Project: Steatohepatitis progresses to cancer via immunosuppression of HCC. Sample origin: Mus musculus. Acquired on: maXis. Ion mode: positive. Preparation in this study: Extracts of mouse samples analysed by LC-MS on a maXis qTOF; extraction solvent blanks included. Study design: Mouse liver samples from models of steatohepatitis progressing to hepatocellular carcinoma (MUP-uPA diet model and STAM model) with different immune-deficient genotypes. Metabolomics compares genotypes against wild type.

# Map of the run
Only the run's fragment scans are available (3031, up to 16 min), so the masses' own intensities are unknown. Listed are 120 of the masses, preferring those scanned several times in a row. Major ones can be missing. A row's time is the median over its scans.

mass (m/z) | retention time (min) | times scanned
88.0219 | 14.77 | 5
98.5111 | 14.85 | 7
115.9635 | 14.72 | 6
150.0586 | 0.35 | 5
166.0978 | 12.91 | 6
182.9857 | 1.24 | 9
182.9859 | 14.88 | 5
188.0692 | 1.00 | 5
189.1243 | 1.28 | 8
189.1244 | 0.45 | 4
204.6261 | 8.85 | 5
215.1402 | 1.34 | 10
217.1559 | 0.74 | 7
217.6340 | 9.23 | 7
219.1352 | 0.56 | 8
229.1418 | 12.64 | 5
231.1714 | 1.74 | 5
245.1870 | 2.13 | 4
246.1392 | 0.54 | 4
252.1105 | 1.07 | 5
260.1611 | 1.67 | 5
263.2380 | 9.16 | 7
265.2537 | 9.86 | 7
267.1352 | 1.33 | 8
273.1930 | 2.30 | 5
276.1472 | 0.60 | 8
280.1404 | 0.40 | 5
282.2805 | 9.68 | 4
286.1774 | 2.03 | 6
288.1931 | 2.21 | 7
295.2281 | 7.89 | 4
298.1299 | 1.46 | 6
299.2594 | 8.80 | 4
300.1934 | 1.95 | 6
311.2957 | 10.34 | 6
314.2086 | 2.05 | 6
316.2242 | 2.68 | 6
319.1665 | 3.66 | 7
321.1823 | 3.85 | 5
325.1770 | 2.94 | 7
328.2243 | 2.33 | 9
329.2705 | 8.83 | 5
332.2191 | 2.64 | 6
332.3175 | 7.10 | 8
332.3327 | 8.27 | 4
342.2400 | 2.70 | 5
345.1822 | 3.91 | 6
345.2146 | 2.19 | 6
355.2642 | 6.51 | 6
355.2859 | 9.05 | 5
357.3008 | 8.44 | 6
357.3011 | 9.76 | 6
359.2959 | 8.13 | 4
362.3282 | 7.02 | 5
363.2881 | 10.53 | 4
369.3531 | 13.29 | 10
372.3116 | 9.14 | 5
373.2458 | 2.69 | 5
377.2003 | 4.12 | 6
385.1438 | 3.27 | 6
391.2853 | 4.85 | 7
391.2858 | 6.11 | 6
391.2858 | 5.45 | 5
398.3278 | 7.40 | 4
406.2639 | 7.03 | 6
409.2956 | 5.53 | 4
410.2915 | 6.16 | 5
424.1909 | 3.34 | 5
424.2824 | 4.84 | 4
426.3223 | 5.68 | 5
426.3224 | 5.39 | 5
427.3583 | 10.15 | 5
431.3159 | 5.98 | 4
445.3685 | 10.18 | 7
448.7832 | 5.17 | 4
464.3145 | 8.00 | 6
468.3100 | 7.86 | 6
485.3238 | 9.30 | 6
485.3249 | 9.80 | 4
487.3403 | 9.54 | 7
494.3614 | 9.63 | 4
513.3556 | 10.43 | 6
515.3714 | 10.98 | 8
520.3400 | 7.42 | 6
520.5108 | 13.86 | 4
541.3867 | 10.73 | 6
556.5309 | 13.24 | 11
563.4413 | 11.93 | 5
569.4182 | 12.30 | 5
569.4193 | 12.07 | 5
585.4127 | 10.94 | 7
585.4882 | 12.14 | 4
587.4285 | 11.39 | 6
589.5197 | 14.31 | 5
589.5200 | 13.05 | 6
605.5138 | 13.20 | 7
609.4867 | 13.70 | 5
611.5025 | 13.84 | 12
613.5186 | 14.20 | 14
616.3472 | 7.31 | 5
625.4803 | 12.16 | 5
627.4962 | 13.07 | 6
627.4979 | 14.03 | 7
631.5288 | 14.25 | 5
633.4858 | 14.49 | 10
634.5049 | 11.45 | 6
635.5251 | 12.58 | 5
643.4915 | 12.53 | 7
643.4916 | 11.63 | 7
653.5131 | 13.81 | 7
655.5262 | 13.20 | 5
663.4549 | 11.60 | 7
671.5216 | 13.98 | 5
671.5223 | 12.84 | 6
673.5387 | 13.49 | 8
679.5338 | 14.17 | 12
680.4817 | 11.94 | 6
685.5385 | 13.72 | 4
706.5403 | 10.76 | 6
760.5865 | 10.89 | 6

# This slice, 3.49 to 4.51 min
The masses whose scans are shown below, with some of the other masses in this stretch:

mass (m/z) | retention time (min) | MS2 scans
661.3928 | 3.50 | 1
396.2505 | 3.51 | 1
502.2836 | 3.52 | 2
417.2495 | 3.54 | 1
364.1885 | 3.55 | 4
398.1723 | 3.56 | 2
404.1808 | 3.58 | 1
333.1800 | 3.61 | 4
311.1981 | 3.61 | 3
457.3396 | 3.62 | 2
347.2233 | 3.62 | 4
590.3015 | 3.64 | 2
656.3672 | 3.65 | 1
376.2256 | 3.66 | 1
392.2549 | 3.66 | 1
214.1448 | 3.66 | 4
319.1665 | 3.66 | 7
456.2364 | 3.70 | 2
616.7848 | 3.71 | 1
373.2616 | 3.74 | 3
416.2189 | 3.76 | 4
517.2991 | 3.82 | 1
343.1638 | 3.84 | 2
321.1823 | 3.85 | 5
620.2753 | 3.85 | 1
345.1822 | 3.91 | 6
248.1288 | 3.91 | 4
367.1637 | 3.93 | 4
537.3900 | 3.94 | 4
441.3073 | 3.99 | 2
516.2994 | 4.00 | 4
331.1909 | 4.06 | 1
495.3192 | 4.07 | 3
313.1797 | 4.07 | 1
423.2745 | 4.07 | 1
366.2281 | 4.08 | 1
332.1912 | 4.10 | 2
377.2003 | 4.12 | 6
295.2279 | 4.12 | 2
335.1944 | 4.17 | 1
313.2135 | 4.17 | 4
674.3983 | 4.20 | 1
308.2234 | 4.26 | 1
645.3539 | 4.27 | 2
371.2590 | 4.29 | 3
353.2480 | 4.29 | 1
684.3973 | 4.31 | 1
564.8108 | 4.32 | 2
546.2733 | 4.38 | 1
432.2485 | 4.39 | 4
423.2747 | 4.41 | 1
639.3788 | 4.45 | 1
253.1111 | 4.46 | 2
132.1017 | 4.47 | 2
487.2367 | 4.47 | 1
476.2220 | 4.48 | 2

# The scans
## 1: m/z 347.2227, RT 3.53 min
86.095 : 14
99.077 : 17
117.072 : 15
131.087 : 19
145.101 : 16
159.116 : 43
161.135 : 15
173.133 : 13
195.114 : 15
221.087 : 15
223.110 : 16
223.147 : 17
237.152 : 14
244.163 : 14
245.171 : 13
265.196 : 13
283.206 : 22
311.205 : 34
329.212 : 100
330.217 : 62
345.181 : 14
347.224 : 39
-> Mass differences fit H2O to 329.212, CH2O2 + H2O to 283.206. Small ions: 173.133 C13H17+, 145.101 C11H13+. No formula scored well. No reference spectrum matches.

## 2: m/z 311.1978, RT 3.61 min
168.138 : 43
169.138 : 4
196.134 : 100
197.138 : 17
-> C16H27N2O4+; most likely C16H26N2O4 as [M+H]+. No structure assigned. Estimated probability 0.81. Likely class: Carboxylic acids and derivatives.
Peaks: 196.134 = C11H18NO2+; 168.138 = C10H18NO+
Possible structures for C16H26N2O4 [M+H]+ (probability): 13% CC(C)(C)CC(=O)N1CCCC1C(=O)N1CCC(C(=O)O)C1; 6% CCCCCC(=O)N1CCCC1C(=O)N1CCCC1C(=O)O (in silico); 81% something else

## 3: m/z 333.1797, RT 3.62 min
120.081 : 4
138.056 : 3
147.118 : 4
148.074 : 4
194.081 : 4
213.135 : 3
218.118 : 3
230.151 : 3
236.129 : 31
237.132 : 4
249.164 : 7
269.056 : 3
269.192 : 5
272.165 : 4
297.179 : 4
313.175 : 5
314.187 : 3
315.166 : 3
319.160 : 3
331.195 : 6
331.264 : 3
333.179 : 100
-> Comes out with scan 2, and the two masses fit one molecule, C16H26N2O4, as [M+H]+ there and [M+Na]+ here. That would make the ion C16H26N2NaO4+.
Peaks: 333.179 = precursor; 236.129 = C13H18NO3+ (C3H8NNaO lost); 230.151 = C13H21NNaO+; 218.118 = C13H16NO2+; 194.081 = C10H12NO3+; 148.074 = C7H11NNaO+; 147.118 = C11H15+; 138.056 = C7H8NO2+; 120.081 = C8H10N+

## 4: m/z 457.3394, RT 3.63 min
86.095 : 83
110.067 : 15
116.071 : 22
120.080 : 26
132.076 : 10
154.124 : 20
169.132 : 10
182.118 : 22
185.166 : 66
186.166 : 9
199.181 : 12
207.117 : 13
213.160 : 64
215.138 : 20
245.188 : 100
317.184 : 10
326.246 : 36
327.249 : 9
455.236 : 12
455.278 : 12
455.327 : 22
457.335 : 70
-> Small ions: 154.124 C9H16NO+, 116.071 C5H10NO2+. No formula scored well. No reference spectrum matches.

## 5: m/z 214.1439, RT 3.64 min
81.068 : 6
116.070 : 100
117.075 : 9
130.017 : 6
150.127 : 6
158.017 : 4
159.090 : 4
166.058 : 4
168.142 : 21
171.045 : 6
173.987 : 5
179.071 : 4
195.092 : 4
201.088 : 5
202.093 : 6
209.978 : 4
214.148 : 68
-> Small ions: 116.070 C5H10NO2+. Tentative formulas, best first: C11H20NO3+ 0.24. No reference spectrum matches.

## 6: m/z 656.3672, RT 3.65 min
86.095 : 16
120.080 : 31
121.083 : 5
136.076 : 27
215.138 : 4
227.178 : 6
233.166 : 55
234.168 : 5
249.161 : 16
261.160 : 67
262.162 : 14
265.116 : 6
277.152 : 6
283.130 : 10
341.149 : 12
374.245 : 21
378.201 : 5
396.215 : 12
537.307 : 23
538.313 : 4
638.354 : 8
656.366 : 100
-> C34H50N5O8+; most likely C34H49N5O8 as [M+H]+. No structure assigned. Estimated probability 0.97.
Peaks: 656.366 = precursor; 638.354 = C34H48N5O7+ (H2O lost); 537.307 = C30H41N4O5+; 378.201 = C19H28N3O5+; 374.245 = C21H32N3O3+; 283.130 = C13H19N2O5+; 277.152 = C10H21N4O5+; 261.160 = C15H21N2O2+; 249.161 = C14H21N2O2+; 233.166 = C14H21N2O+; 136.076 = C8H10NO+
Possible structures for C34H49N5O8 [M+H]+ (probability): 11% CC(C)CC(NC(=O)C(N)Cc1ccccc1)C(=O)NC(CC(C)C)C(=O)NC(Cc1ccc(O)cc1)C(=O)NC(C(=O)O)C(C)O (in silico); 89% something else

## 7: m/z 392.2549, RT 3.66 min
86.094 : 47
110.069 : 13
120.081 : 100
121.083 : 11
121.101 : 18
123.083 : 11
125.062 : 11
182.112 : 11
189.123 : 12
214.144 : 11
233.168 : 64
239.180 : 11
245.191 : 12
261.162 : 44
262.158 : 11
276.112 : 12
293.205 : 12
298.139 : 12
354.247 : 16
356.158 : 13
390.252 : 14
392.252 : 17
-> C21H34N3O4+; most likely C21H33N3O4 as [M+H]+. No structure assigned.

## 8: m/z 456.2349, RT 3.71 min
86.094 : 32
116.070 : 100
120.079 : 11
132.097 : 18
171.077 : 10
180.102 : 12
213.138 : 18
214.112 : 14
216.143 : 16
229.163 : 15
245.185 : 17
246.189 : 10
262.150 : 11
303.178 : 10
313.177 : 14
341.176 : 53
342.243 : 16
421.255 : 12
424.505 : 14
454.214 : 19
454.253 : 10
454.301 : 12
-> Small ions: 171.077 C7H11N2O3+, 116.070 C5H10NO2+. No formula scored well. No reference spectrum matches.

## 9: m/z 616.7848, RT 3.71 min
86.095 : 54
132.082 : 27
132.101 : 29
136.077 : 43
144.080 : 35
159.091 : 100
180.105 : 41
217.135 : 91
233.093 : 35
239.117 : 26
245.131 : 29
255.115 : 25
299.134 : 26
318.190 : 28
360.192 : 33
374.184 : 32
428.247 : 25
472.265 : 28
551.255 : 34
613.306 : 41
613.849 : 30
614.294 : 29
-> Small ions: 159.091 C10H11N2+, 144.080 C10H10N+, 132.082 C9H10N+. No formula scored well. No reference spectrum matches.

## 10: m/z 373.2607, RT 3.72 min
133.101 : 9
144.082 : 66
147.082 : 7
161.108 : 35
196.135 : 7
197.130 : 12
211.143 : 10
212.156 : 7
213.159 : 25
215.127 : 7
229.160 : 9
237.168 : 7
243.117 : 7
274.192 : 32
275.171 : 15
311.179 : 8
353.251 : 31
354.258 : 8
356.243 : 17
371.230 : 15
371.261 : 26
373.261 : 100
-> Composition C21H33N4O2+; not identified further. A better scan would help confirm this.

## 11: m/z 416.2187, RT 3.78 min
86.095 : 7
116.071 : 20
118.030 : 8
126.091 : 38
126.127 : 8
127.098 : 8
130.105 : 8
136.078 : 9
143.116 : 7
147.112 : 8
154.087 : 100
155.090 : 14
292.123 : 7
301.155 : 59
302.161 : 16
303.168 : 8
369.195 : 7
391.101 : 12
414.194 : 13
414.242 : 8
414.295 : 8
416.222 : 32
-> C22H30N3O5+; most likely C22H29N3O5 as [M+H]+. No structure assigned. Estimated probability 0.80.
Peaks: 416.222 = precursor; 301.155 = C17H21N2O3+; 154.087 = C8H12NO2+; 147.112 = C6H15N2O2+; 126.127 = C8H16N+; 126.091 = C7H12NO+; 116.071 = C5H10NO2+

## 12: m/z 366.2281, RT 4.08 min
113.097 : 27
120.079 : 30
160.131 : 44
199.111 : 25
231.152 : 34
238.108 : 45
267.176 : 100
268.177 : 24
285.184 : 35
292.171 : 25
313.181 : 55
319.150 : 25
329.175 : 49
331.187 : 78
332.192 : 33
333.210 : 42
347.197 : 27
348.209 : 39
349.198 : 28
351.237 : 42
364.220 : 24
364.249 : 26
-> Composition C20H32NO5+; not identified further.

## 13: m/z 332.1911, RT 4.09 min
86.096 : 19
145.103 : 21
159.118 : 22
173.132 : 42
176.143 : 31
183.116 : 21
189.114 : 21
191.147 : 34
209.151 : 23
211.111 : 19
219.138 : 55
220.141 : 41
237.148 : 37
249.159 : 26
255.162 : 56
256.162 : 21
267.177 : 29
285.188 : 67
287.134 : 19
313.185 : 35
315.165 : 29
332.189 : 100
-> Tentative composition C16H30NO4S+. A better scan would help confirm this.

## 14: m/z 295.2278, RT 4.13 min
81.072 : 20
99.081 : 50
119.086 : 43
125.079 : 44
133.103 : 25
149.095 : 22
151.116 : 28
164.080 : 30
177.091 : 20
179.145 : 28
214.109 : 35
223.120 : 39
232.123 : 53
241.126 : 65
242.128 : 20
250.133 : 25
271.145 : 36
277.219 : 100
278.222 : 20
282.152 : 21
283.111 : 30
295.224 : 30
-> Tentative composition C18H31O3+. Much of the strong signal is not assigned to this ion.

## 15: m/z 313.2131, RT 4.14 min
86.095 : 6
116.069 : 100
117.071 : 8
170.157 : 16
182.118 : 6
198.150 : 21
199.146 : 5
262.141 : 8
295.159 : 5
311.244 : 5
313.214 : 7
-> Composition C16H29N2O4+; not identified further. A better scan would help confirm this. Much of the strong signal is not assigned to this ion.

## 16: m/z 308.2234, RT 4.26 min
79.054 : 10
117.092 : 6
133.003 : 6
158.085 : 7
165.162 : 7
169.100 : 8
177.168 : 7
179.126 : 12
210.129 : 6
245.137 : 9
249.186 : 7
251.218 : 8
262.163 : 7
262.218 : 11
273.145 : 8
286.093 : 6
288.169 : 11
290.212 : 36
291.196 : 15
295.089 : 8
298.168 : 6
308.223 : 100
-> C18H30NO3+; most likely C18H29NO3 as [M+H]+. No structure assigned.

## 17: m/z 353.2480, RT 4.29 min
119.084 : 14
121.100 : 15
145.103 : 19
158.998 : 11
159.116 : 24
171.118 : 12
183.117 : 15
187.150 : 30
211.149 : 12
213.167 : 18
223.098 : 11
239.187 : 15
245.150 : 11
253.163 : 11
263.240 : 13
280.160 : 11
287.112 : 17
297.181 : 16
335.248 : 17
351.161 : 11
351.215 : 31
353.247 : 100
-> Tentative composition C24H33O2+. May be an in-source fragment. Much of the strong signal is not assigned to this ion.

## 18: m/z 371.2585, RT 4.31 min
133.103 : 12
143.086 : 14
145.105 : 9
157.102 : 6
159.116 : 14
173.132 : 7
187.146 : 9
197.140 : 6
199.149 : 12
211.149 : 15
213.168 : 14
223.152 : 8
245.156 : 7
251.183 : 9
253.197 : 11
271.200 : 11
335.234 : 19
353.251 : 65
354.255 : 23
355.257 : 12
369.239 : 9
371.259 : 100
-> Composition C24H35O3+; not identified further. May be an in-source fragment.

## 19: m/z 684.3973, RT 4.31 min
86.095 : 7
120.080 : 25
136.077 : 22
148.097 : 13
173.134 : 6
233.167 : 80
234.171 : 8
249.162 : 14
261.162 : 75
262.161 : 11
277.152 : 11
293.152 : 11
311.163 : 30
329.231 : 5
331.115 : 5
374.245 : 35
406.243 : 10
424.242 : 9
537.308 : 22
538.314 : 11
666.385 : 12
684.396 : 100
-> C36H54N5O8+; most likely C36H53N5O8 as [M+H]+. No structure assigned. Estimated probability 0.96. Likely class: Carboxylic acids and derivatives.
Peaks: 684.396 = precursor; 666.385 = C36H52N5O7+ (H2O lost); 537.308 = C30H41N4O5+; 424.242 = C16H34N5O8+; 406.243 = C19H36NO8+; 374.245 = C21H32N3O3+; 331.115 = C13H19N2O8+; 293.152 = C18H19N3O+•; 262.161 = C19H20N+; 148.097 = C6H14NO3+; 120.080 = C8H10N+

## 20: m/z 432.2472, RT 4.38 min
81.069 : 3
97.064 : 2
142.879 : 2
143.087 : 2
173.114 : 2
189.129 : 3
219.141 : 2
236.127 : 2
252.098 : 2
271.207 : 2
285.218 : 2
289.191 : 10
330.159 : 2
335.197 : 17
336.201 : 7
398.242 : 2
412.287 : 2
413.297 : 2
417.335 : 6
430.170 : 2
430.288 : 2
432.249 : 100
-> C21H35N3NaO5+; most likely C21H35N3O5 as [M+Na]+. No structure assigned. Another ion of the same compound would help confirm this. Estimated probability 0.78.
Peaks: 432.249 = precursor; 335.197 = C18H27N2O4+ (C3H8NNaO lost); 289.191 = C17H25N2O2+; 285.218 = C15H29N2O3+; 271.207 = C19H27O+; 252.098 = C11H14N3O4+; 236.127 = C13H18NO3+; 189.129 = C13H17O+; 143.087 = C11H11+; 97.064 = C6H9O+; 81.069 = C6H9+

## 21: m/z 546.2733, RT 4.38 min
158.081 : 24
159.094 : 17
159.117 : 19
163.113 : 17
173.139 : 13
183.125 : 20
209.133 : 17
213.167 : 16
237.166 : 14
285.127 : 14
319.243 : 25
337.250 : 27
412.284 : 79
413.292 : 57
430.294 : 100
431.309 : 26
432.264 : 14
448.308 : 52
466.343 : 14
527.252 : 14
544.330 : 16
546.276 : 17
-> Tentative composition C26H44NO9S+. Estimated probability 0.59. Likely class: Steroids and steroid derivatives.
Peaks: 546.276 = precursor; 448.308 = C26H42NO5+ (H2O4S lost); 413.292 = C23H41O6+; 412.284 = C23H40O6+•; 319.243 = C24H31+; 285.127 = C21H17O+; 213.167 = C13H25S+; 209.133 = C16H17+; 159.117 = C12H15+; 158.081 = C7H12NO3+
Possible structures for C26H43NO9S [M+H]+ (probability): 14% CC(CCC(=O)NCC(=O)O)C1CCC2C3C(OS(=O)(=O)O)CC4CC(O)CCC4(C)C3CC(O)C12C; 10% CC(CCC(=O)NCC(=O)O)C1CCC2C3C(O)CC4CC(OS(=O)(=O)O)CCC4(C)C3CC(O)C12C; 76% something else

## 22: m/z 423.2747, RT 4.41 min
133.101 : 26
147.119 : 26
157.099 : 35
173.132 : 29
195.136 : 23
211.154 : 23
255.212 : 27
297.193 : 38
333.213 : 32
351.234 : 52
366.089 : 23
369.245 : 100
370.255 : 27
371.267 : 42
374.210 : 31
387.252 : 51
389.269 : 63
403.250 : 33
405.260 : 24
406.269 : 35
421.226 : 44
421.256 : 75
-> Mass differences fit 2 H2O to 387.252. Small ions: 173.132 C13H17+, 133.101 C10H13+. No formula scored well. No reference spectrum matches.

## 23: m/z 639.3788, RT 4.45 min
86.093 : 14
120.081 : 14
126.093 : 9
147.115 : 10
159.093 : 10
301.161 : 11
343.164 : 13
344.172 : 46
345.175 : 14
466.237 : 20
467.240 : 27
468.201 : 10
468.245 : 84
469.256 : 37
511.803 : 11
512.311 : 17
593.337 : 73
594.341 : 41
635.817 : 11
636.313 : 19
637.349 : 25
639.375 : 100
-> Tentative composition C35H51N4O7+. A better scan would help confirm this. Estimated probability 0.64.
Peaks: 639.375 = precursor; 593.337 = C33H45N4O6+ (C2H6O lost); 512.311 = C29H42N3O5+; 469.256 = C26H35N3O5+•; 468.201 = C26H30NO7+; 467.240 = C26H33N3O5+•; 466.237 = C28H34O6+•; 344.172 = C16H26NO7+; 343.164 = C16H25NO7+•; 120.081 = C8H10N+

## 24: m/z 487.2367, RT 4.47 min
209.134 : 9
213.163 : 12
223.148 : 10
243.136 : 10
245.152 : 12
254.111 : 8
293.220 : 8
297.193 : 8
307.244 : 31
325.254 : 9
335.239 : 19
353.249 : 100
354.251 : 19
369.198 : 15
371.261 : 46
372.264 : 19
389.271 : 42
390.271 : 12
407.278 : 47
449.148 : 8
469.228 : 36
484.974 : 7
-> Tentative composition C24H39O8S+. A better scan would help confirm this.

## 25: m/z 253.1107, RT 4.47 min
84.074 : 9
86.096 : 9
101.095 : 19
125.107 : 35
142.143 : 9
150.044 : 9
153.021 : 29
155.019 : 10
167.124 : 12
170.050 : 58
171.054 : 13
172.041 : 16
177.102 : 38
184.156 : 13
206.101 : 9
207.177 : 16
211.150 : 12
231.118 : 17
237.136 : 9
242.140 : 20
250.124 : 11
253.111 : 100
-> Small ions: 125.107 C7H13N2+, 86.096 C5H12N+. No formula scored well. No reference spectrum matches.

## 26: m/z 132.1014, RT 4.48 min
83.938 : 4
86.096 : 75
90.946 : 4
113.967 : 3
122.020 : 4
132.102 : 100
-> Mass differences fit CH2O2 to 86.096. Small ions: 86.096 C5H12N+. No formula scored well. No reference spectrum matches.

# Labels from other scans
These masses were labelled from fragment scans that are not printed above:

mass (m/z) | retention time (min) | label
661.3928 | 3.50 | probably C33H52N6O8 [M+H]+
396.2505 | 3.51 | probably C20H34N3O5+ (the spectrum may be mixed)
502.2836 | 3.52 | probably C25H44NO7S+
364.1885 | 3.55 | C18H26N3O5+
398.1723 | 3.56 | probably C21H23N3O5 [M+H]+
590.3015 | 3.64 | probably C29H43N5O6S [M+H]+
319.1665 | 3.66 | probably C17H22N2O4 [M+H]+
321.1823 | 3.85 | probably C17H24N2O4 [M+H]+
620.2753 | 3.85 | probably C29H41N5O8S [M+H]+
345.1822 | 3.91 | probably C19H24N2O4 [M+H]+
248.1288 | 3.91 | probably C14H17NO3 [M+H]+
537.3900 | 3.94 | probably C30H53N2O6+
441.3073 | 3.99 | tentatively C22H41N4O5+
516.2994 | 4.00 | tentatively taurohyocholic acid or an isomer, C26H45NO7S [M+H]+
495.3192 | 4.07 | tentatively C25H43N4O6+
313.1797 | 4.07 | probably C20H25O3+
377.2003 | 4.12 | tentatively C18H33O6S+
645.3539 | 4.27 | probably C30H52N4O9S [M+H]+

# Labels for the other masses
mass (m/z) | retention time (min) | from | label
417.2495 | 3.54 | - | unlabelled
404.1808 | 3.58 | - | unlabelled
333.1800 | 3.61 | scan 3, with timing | probably [M+Na]+ of the molecule that gives 311.1981 (C16H26N2O4)
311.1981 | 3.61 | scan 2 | probably C16H26N2O4 [M+H]+
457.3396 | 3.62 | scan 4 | unlabelled
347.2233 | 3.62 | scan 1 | unlabelled
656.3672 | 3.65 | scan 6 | probably C34H49N5O8 [M+H]+
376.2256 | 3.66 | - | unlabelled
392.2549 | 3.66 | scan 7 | probably C21H33N3O4 [M+H]+
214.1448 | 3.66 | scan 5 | unlabelled
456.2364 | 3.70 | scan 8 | unlabelled
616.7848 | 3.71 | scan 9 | unlabelled
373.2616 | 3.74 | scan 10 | probably C21H33N4O2+
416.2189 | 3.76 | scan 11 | probably C22H29N3O5 [M+H]+
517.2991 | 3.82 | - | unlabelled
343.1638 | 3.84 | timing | probably [M+Na]+ of the molecule that gives 321.1823 (C17H24N2O4)
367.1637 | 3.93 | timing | probably [M+Na]+ of the molecule that gives 345.1822 (C19H24N2O4)
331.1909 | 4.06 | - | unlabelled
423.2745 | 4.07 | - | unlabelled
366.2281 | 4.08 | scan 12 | probably C20H32NO5+
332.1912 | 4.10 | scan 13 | tentatively C16H30NO4S+
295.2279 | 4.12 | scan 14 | tentatively C18H31O3+ (the spectrum may be mixed)
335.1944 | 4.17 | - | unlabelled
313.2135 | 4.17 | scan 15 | probably C16H29N2O4+ (the spectrum may be mixed)
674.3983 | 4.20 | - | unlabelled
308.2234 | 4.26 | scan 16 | probably C18H29NO3 [M+H]+
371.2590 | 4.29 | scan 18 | probably C24H35O3+
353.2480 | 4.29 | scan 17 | tentatively C24H33O2+ (the spectrum may be mixed)
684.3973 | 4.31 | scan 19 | probably C36H53N5O8 [M+H]+
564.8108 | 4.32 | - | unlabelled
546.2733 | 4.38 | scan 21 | tentatively C26H44NO9S+
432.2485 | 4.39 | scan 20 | probably C21H35N3O5 [M+Na]+
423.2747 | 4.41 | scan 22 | unlabelled
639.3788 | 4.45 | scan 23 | tentatively C35H51N4O7+
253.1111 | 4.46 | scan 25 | unlabelled
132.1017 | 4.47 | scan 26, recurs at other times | unlabelled (perhaps background, or a peak's tail)
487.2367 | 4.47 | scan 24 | tentatively C24H39O8S+
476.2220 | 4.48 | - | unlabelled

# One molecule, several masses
- At 3.61 min, 2 masses probably come from one molecule, C16H26N2O4: 311.1981 [M+H]+ and 333.1800 [M+Na]+.
- At 3.85 min, 2 masses probably come from one molecule, C17H24N2O4: 321.1823 [M+H]+ and 343.1638 [M+Na]+.
- At 3.91 min, 2 masses probably come from one molecule, C19H24N2O4: 345.1822 [M+H]+ and 367.1637 [M+Na]+.